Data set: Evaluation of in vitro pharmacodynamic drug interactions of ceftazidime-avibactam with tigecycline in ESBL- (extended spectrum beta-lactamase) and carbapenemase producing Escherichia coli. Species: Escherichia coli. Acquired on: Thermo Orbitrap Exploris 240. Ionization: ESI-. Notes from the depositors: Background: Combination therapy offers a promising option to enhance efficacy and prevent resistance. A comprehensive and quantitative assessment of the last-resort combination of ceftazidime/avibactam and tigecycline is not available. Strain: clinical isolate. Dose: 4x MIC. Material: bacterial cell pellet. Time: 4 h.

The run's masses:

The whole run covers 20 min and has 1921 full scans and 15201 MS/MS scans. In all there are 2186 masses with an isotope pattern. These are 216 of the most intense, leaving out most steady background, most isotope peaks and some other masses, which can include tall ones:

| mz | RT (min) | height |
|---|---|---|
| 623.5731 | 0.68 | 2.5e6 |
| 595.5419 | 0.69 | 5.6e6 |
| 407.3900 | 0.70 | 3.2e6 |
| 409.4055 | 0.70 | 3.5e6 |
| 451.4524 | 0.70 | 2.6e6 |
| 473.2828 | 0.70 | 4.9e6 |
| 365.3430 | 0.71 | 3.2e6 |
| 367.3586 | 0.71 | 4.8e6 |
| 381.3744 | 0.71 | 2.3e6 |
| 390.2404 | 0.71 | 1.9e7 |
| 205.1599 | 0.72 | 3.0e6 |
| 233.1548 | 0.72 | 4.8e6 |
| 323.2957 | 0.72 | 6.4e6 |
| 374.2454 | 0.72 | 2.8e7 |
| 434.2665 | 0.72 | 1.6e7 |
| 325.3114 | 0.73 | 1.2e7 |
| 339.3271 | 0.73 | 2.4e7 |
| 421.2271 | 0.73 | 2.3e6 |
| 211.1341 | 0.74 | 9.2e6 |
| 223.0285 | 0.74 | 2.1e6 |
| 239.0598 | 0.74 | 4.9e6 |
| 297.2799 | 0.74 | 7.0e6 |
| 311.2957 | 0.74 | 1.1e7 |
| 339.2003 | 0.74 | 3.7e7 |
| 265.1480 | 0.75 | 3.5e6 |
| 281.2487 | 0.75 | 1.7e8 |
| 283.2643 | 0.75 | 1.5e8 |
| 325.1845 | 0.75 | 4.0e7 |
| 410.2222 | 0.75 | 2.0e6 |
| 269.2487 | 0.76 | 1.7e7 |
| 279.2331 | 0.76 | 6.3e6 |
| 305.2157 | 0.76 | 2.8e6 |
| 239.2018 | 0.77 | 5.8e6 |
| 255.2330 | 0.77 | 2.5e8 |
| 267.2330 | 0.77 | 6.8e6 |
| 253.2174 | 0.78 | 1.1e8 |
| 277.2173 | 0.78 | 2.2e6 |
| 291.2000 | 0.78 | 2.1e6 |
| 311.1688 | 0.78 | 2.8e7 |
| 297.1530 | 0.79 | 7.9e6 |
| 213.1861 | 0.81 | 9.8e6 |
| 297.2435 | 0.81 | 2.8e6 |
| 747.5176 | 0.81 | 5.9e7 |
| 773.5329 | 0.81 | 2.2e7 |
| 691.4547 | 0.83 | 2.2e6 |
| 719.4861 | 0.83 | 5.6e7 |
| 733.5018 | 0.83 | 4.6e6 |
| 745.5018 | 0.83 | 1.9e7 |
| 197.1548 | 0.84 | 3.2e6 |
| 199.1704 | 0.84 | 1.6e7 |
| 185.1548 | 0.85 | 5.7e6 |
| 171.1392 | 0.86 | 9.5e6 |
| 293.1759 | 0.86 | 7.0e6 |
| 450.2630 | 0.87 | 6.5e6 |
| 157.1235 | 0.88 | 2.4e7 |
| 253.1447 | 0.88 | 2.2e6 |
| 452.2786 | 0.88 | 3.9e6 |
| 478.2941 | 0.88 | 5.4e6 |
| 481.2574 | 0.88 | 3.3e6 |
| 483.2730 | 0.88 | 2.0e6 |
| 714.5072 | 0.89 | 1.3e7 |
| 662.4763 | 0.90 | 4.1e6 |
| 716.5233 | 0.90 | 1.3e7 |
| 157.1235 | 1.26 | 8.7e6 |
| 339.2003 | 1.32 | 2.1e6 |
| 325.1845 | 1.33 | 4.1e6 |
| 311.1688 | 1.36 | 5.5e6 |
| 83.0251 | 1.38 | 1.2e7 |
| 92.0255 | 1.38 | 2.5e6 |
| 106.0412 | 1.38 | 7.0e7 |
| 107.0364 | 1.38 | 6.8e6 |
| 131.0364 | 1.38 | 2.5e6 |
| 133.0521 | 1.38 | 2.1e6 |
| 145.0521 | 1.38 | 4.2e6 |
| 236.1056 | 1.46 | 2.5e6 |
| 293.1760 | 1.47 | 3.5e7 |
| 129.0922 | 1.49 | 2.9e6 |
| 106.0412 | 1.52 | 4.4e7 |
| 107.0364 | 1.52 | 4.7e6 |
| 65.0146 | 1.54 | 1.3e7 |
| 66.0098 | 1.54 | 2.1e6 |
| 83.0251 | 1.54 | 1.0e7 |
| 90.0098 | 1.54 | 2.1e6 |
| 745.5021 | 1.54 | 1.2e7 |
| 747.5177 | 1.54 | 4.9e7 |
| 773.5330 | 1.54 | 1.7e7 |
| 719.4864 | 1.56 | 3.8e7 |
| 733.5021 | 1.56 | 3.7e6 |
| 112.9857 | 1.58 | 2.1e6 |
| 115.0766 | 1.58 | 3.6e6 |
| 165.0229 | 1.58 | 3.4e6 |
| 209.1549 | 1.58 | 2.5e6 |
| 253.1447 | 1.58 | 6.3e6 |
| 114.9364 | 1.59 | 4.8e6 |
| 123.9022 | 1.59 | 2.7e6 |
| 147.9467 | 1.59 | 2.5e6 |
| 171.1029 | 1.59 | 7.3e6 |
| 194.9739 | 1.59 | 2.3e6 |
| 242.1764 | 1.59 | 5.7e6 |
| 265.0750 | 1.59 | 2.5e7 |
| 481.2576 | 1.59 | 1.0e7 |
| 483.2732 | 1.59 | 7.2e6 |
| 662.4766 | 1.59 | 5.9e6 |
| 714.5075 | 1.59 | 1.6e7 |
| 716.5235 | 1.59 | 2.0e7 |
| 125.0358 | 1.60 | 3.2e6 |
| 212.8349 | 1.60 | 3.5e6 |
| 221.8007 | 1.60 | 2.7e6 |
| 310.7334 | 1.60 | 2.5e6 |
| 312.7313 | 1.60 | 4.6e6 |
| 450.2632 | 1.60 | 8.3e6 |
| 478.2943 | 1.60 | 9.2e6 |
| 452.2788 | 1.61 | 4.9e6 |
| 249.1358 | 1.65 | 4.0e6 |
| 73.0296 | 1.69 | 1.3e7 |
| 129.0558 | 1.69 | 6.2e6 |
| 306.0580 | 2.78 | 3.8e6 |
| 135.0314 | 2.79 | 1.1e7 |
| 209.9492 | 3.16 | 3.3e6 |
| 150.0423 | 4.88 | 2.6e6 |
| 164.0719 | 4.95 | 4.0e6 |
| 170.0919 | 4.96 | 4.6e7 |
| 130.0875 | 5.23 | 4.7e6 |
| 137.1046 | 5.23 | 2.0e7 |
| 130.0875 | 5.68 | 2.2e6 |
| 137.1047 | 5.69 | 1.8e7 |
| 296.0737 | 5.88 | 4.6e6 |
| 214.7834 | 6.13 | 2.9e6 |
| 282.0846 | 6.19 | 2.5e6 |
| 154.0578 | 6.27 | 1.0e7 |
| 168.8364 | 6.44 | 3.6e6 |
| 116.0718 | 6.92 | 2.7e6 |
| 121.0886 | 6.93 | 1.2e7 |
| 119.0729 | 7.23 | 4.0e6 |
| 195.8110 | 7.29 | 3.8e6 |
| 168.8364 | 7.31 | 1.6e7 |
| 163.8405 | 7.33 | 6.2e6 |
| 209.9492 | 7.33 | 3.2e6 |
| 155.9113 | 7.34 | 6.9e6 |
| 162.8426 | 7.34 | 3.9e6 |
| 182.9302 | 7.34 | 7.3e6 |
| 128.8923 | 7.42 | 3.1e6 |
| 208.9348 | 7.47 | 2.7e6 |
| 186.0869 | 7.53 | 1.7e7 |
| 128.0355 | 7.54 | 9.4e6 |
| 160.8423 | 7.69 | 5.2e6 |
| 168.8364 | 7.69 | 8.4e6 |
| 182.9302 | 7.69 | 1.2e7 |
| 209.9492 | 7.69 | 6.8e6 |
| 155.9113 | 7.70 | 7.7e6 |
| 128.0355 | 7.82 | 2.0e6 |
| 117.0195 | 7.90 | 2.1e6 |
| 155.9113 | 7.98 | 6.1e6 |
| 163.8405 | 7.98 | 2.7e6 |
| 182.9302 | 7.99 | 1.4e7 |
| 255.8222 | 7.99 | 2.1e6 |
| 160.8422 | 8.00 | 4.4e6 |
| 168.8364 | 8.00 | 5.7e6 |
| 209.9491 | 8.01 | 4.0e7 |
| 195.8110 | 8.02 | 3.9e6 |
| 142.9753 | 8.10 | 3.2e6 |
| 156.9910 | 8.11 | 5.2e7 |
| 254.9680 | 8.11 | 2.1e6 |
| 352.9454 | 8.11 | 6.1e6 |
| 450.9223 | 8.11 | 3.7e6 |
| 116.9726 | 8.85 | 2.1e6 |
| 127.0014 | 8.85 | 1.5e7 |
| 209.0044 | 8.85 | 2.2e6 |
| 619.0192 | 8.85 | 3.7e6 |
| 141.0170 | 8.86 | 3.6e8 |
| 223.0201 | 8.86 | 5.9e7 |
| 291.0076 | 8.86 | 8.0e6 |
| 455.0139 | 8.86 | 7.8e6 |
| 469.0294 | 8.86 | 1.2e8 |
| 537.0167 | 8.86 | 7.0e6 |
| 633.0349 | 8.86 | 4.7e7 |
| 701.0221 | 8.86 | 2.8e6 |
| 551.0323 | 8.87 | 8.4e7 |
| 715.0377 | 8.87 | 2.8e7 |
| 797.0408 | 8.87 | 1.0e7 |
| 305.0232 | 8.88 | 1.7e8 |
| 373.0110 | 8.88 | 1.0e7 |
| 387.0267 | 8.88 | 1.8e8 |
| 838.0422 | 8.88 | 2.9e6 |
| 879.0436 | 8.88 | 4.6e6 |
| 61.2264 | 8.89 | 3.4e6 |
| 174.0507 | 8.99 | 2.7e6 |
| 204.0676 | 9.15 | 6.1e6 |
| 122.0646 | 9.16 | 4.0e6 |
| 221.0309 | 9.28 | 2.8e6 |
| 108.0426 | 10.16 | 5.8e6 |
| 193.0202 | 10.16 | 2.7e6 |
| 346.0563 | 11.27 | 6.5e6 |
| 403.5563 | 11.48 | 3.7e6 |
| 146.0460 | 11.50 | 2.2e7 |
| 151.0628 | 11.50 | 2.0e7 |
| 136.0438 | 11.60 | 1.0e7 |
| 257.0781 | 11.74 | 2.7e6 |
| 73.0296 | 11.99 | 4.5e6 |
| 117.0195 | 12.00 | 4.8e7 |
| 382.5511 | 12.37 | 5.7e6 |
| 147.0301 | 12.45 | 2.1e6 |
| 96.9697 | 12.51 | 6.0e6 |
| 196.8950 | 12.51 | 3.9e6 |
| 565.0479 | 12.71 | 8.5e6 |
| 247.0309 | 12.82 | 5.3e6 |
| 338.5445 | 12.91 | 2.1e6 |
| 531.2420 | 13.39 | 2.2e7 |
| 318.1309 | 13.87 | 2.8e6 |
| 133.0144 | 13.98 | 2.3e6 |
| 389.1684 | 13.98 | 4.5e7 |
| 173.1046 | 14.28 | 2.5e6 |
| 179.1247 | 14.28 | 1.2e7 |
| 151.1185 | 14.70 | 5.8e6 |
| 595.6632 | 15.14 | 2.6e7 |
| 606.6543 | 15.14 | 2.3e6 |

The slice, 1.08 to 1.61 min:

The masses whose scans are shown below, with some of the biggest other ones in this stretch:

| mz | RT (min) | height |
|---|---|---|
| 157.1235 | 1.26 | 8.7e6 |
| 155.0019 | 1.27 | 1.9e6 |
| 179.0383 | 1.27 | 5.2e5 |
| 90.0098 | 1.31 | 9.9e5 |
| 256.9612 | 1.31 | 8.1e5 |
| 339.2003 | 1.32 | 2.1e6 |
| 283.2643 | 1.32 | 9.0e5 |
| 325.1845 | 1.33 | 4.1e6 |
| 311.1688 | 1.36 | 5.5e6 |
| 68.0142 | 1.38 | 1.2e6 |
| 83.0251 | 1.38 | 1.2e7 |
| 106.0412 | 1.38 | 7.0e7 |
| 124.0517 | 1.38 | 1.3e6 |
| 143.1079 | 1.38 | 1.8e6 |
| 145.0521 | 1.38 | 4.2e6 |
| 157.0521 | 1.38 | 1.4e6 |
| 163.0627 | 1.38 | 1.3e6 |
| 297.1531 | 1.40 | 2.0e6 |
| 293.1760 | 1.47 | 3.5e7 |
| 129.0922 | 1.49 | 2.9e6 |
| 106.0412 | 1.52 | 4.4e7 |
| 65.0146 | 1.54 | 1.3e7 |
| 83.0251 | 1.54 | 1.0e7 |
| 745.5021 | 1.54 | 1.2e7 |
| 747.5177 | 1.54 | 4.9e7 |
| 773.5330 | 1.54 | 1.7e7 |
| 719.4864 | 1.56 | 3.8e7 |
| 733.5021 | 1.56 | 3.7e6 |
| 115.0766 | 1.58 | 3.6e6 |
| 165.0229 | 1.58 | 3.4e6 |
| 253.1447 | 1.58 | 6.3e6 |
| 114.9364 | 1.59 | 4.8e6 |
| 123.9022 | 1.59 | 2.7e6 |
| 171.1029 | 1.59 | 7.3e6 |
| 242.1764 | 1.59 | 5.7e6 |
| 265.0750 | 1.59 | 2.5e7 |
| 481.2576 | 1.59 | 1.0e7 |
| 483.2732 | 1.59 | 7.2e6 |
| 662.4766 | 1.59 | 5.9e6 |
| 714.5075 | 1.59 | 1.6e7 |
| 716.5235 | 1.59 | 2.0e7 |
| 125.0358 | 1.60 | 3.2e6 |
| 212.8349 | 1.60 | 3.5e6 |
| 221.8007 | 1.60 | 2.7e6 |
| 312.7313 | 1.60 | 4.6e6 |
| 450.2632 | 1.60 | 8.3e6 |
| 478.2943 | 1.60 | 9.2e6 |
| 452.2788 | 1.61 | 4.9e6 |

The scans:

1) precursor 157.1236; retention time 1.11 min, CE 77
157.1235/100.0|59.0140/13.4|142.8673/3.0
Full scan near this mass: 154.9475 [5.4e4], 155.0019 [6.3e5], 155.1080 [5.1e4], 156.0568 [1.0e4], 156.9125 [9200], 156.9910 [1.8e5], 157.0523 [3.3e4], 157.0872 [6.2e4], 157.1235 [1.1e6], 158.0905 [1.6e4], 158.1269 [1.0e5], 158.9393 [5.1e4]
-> Likely formula C9H18O2 ([M-H]-, ion C9H17O2-). A better scan would help confirm this. Estimated probability 0.82.
Peak formulas, by exact mass: 59.0140 C2H3O2- loss of C7H14; 157.1235 C9H17O2- (precursor)

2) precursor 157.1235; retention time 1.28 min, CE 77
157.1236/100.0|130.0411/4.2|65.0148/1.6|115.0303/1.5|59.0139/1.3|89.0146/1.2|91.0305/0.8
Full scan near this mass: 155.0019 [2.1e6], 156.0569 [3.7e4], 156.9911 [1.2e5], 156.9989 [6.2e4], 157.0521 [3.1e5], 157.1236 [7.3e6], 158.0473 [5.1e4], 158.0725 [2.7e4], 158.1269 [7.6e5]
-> Likely formula C9H18O2 ([M-H]-, ion C9H17O2-).

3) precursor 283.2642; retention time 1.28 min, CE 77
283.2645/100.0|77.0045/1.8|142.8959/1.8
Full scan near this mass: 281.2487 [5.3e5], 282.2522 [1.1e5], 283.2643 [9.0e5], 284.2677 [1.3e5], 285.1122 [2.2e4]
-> Best ion formula, uncertain: C18H35O2-. A better scan would help confirm this.

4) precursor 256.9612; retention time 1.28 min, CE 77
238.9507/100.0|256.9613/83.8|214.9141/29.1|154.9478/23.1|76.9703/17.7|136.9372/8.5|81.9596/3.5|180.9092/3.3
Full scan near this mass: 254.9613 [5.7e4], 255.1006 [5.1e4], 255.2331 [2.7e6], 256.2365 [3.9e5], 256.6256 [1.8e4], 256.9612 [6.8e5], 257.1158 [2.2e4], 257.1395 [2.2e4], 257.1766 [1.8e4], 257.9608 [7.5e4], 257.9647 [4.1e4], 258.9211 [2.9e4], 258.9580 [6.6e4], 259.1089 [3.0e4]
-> Likely inorganic or metal-containing ion. Estimated probability 0.80.

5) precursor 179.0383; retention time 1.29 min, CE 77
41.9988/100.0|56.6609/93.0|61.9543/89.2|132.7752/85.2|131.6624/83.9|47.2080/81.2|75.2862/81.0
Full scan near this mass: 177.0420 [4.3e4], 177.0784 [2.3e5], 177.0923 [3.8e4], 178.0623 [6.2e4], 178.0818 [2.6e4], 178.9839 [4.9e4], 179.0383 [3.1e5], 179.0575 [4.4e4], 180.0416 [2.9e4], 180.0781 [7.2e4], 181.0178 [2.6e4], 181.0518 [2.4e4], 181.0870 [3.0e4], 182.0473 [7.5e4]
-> Best ion formula, uncertain: C6H11O4S-. A better scan would help confirm this. Much of the strong signal is not assigned to this ion.

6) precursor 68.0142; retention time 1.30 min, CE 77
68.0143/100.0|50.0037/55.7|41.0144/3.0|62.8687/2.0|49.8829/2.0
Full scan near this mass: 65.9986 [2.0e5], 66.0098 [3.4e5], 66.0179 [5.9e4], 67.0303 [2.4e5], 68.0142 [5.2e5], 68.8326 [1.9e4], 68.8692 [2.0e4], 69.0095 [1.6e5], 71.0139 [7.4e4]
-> Likely formula C3H3NO ([M-H]-, ion C3H2NO-). Estimated probability 0.97.
Peak formulas, by exact mass: 50.0037 C3N- loss of H2O; 68.0143 C3H2NO- (precursor)

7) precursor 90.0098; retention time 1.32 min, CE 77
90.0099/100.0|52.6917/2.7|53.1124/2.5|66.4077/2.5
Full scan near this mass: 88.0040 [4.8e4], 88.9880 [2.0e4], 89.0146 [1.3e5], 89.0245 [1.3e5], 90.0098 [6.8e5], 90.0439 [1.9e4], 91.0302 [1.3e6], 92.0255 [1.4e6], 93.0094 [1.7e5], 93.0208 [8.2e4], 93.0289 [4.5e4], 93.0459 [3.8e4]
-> Best ion formula, uncertain: C4N3-. A better scan would help confirm this.

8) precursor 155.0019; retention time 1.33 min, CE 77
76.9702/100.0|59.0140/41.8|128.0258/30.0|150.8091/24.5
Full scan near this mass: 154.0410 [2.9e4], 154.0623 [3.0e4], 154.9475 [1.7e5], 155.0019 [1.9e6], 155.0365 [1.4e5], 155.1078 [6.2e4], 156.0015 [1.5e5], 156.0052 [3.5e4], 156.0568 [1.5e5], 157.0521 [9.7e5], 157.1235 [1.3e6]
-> Best ion formula, uncertain: C3H7O5S-. A better scan would help confirm this. Estimated probability 0.88.
Peak formulas, by exact mass: 59.0140 C2H3O2- loss of CH4O3S; 76.9702 CHO2S- loss of C2H6O3

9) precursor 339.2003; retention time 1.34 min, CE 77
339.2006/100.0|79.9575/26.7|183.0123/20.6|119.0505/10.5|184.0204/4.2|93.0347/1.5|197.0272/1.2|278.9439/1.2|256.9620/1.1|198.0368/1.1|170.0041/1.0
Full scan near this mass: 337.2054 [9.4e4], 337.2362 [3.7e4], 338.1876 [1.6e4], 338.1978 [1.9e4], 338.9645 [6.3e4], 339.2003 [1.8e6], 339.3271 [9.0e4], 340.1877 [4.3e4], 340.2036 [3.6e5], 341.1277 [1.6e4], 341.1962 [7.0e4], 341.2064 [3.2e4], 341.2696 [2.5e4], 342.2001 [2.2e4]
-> Likely calcium adduct ion: CaC13H35N2O3S-. Estimated probability 0.50.

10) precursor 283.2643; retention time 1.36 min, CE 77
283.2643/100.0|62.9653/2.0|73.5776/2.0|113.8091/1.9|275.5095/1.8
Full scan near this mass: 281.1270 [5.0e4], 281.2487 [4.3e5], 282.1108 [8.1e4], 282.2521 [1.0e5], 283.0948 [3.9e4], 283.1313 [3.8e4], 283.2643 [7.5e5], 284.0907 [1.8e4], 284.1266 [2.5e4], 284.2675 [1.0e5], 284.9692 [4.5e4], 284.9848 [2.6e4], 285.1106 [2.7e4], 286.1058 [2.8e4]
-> Best ion formula, uncertain: C18H35O2-. A better scan would help confirm this.

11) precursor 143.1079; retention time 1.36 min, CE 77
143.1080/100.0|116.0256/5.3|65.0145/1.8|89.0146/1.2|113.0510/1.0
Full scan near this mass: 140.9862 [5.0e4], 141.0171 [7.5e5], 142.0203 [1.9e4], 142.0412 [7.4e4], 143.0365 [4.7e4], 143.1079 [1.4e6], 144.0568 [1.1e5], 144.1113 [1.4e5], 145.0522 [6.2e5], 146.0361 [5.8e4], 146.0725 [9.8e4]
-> Likely formula C8H16O2 ([M-H]-, ion C8H15O2-).

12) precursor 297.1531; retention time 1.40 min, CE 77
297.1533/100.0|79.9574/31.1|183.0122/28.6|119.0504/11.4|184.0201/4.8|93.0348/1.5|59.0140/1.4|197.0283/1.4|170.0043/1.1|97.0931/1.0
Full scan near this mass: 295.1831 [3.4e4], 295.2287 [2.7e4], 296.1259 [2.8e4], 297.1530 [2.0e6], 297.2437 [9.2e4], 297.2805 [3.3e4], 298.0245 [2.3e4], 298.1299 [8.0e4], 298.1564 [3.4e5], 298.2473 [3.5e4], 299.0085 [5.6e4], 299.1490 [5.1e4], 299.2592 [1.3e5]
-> Tentatively 4-decan-3-ylbenzenesulfonic acid, CCCCCCCC(CC)c1ccc(S(=O)(=O)O)cc1 or a related isomer (C16H26O3S, [M-H]-). Estimated probability 0.51. Class: Benzene and substituted derivatives.
Chance of each structure for C16H26O3S [M-H]-: 4-decan-3-ylbenzenesulfonic acid, CCCCCCCC(CC)c1ccc(S(=O)(=O)O)cc1, p=0.26; 4-decan-5-ylbenzenesulfonic acid, CCCCCC(CCCC)c1ccc(S(=O)(=O)O)cc1, p=0.13; C10-LAS, CCCCCCC(CCC)c1ccc(S(=O)(=O)O)cc1, p=0.10; 4-decan-2-ylbenzenesulfonic acid, CCCCCCCCC(C)c1ccc(S(=O)(=O)O)cc1, p=0.09; something else, p=0.42
Peak formulas, by exact mass: 59.0140 C2H3O2-; 93.0348 C6H5O-; 119.0504 C8H7O-; 183.0122 C8H7O3S-; 184.0201 C8H8O3S-•; 197.0283 C9H9O3S-; 297.1533 C16H25O3S- (precursor)

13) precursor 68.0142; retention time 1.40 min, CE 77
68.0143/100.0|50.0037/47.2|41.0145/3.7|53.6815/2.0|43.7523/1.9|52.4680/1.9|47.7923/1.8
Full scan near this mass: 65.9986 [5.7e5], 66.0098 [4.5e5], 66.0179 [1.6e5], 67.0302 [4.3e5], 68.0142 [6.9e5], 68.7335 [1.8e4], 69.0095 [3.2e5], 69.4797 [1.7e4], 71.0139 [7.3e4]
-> Likely formula C3H3NO ([M-H]-, ion C3H2NO-). Estimated probability 0.97.
Peak formulas, by exact mass: 50.0037 C3N- loss of H2O; 68.0143 C3H2NO- (precursor)

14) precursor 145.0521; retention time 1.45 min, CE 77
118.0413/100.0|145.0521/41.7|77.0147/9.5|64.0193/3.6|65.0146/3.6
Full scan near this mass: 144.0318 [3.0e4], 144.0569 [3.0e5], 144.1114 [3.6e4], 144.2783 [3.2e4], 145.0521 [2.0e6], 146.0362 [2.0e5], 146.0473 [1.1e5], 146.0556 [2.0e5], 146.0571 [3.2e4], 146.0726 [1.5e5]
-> Composition C7H5N4-; not identified further. A better scan would help confirm this. Estimated probability 0.98.
Peak formulas, by exact mass: 77.0147 C4HN2- loss of C3H4N2; 118.0413 C6H4N3- loss of HCN; 145.0521 C7H5N4- (precursor)

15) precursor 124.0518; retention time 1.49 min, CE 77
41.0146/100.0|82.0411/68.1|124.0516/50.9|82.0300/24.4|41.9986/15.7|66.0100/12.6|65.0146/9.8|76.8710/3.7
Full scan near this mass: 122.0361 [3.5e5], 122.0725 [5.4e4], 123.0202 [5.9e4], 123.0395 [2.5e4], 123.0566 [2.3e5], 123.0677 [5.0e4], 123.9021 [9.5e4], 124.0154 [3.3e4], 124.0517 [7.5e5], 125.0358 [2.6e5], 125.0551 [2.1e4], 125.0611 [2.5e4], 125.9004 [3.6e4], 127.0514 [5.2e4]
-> Composition C5H6N3O-; not identified further. Estimated probability 1.00.
Peak formulas, by exact mass: 41.9986 CNO- loss of C4H6N2; 65.0146 C3HN2- loss of C2H5NO; 82.0300 C4H4NO- loss of CH2N2; 82.0411 C3H4N3- loss of C2H2O; 124.0516 C5H6N3O- (precursor)

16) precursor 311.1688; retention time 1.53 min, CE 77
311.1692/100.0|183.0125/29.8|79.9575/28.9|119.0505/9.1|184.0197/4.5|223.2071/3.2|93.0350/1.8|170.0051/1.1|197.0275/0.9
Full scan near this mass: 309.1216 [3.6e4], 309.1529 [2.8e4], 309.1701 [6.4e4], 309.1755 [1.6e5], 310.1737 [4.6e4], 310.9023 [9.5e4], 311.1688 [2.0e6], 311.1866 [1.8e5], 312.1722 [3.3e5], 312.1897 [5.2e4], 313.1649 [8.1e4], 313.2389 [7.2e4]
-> Likely formula C17H28O3S ([M-H]-, ion C17H27O3S-). Estimated probability 0.98. Class: Benzene and substituted derivatives.
Chance of each structure for C17H28O3S [M-H]-: 4-undecan-3-ylbenzenesulfonic acid, CCCCCCCCC(CC)c1ccc(S(=O)(=O)O)cc1, p=0.08; 4-undecan-2-ylbenzenesulfonic acid, CCCCCCCCCC(C)c1ccc(S(=O)(=O)O)cc1, p=0.08; something else, p=0.84
Peak formulas, by exact mass: 93.0350 C6H5O-; 119.0505 C8H7O-; 183.0125 C8H7O3S-; 184.0197 C8H8O3S-•; 223.2071 C15H27O- loss of C2O2S; 311.1692 C17H27O3S- (precursor)

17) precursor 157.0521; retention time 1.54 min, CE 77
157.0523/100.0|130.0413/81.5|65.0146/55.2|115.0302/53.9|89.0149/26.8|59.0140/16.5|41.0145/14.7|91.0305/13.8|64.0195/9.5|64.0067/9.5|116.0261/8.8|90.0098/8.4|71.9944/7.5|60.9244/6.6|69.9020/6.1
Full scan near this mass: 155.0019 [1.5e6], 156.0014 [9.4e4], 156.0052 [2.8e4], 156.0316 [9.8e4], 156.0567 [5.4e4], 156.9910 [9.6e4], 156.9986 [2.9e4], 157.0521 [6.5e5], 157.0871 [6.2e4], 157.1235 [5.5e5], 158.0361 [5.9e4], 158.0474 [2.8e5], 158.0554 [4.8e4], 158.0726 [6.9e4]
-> Likely formula C8H6N4 ([M-H]-, ion C8H5N4-). Estimated probability 0.95.
Chance of each structure for C8H6N4 [M-H]-: [3-(cyanoamino)phenyl]cyanamide, N#CNc1cccc(NC#N)c1, p=0.34; 1H-benzimidazol-2-ylcyanamide, N#CNc1nc2ccccc2[nH]1, p=0.11; 2-amino-3H-benzimidazole-5-carbonitrile, N#Cc1ccc2nc(N)[nH]c2c1, p=0.04; [2-(cyanoamino)phenyl]cyanamide, N#CNc1ccccc1NC#N, p=0.04; something else, p=0.47
Peak formulas, by exact mass: 64.0067 C3N2-•; 64.0195 C4H2N- loss of C4H3N3; 65.0146 C3HN2- loss of C5H4N2; 90.0098 C4N3- loss of C4H5N; 91.0305 C5H3N2- loss of C3H2N2; 130.0413 C7H4N3- loss of HCN; 157.0523 C8H5N4- (precursor)

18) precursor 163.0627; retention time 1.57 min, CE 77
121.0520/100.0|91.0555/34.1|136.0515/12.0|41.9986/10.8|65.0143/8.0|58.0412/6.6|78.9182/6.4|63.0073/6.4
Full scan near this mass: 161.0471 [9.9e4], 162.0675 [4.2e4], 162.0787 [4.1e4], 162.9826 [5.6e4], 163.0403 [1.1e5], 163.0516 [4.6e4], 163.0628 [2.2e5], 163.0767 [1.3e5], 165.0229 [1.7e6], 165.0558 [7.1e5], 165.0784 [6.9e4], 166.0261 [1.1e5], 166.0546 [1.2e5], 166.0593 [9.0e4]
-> Likely formula C7H8N4O ([M-H]-, ion C7H7N4O-). Estimated probability 0.93.
Chance of each structure for C7H8N4O [M-H]-: 2,5-dimethyl-1H-[1,2,4]triazolo[1,5-a]pyrimidin-7-one, Cc1cc(=O)n2[nH]c(C)nc2n1, p=0.13; 2-amino-5-methyl-6H-pyrazolo[1,5-a]pyrimidin-7-one, CC1=Nc2cc(N)nn2C(=O)C1, p=0.03; something else, p=0.84
Peak formulas, by exact mass: 41.9986 CNO-; 65.0143 C3HN2- loss of C4H6N2O; 121.0520 C5H5N4- loss of C2H2O; 136.0515 C6H6N3O- loss of HCN

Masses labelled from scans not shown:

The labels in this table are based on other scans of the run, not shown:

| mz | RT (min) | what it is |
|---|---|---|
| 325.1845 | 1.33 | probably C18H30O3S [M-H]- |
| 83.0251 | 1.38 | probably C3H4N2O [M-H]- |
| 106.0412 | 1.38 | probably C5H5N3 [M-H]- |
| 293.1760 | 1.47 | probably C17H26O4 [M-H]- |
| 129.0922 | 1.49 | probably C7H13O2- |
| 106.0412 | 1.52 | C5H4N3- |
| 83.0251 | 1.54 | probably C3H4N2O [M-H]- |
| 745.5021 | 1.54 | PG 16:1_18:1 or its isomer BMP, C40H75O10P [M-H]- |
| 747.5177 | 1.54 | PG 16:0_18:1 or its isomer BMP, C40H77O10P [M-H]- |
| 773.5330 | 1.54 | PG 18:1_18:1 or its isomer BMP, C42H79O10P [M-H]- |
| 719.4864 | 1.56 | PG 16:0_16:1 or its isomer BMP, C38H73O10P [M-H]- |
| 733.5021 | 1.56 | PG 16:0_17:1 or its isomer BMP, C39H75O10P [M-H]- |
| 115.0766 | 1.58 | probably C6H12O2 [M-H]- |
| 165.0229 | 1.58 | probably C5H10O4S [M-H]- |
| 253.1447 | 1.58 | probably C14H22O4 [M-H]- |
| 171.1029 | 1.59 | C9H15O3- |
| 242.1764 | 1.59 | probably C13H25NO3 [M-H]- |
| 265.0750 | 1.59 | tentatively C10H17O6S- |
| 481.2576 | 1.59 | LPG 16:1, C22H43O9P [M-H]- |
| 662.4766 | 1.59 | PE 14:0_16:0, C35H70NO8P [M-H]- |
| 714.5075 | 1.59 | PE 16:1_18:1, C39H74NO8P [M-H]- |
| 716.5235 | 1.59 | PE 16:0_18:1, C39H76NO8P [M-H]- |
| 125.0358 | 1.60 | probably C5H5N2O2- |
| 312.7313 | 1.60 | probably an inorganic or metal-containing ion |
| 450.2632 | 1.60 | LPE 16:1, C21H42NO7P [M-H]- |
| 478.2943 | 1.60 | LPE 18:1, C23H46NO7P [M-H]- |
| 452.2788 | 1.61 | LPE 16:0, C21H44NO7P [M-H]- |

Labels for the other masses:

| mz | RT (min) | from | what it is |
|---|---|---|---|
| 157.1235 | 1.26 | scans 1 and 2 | probably C9H18O2 [M-H]- |
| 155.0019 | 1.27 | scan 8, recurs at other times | tentatively C3H7O5S- (perhaps background, or a peak's tail) |
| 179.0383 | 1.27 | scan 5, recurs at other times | tentatively C6H11O4S- (the spectrum may be mixed) (perhaps background, or a peak's tail) |
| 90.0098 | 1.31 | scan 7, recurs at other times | tentatively C4N3- (perhaps background, or a peak's tail) |
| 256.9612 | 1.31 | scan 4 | probably an inorganic or metal-containing ion |
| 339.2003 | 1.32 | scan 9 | probably a calcium adduct ion |
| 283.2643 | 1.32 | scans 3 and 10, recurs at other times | tentatively C18H35O2- (perhaps background, or a peak's tail) |
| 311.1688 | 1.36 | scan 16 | probably C17H28O3S [M-H]- |
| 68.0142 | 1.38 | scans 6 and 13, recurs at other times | probably C3H3NO [M-H]- (perhaps background, or a peak's tail) |
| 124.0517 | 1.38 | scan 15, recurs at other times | C5H6N3O- (perhaps background, or a peak's tail) |
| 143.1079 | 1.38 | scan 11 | probably C8H16O2 [M-H]- |
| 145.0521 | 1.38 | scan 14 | probably C7H5N4- |
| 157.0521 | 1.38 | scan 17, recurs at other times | probably C8H6N4 [M-H]- (perhaps background, or a peak's tail) |
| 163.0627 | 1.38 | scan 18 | probably C7H8N4O [M-H]- |
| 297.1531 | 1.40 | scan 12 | tentatively 4-decan-3-ylbenzenesulfonic acid or an isomer, C16H26O3S [M-H]-, usually a lab contaminant |
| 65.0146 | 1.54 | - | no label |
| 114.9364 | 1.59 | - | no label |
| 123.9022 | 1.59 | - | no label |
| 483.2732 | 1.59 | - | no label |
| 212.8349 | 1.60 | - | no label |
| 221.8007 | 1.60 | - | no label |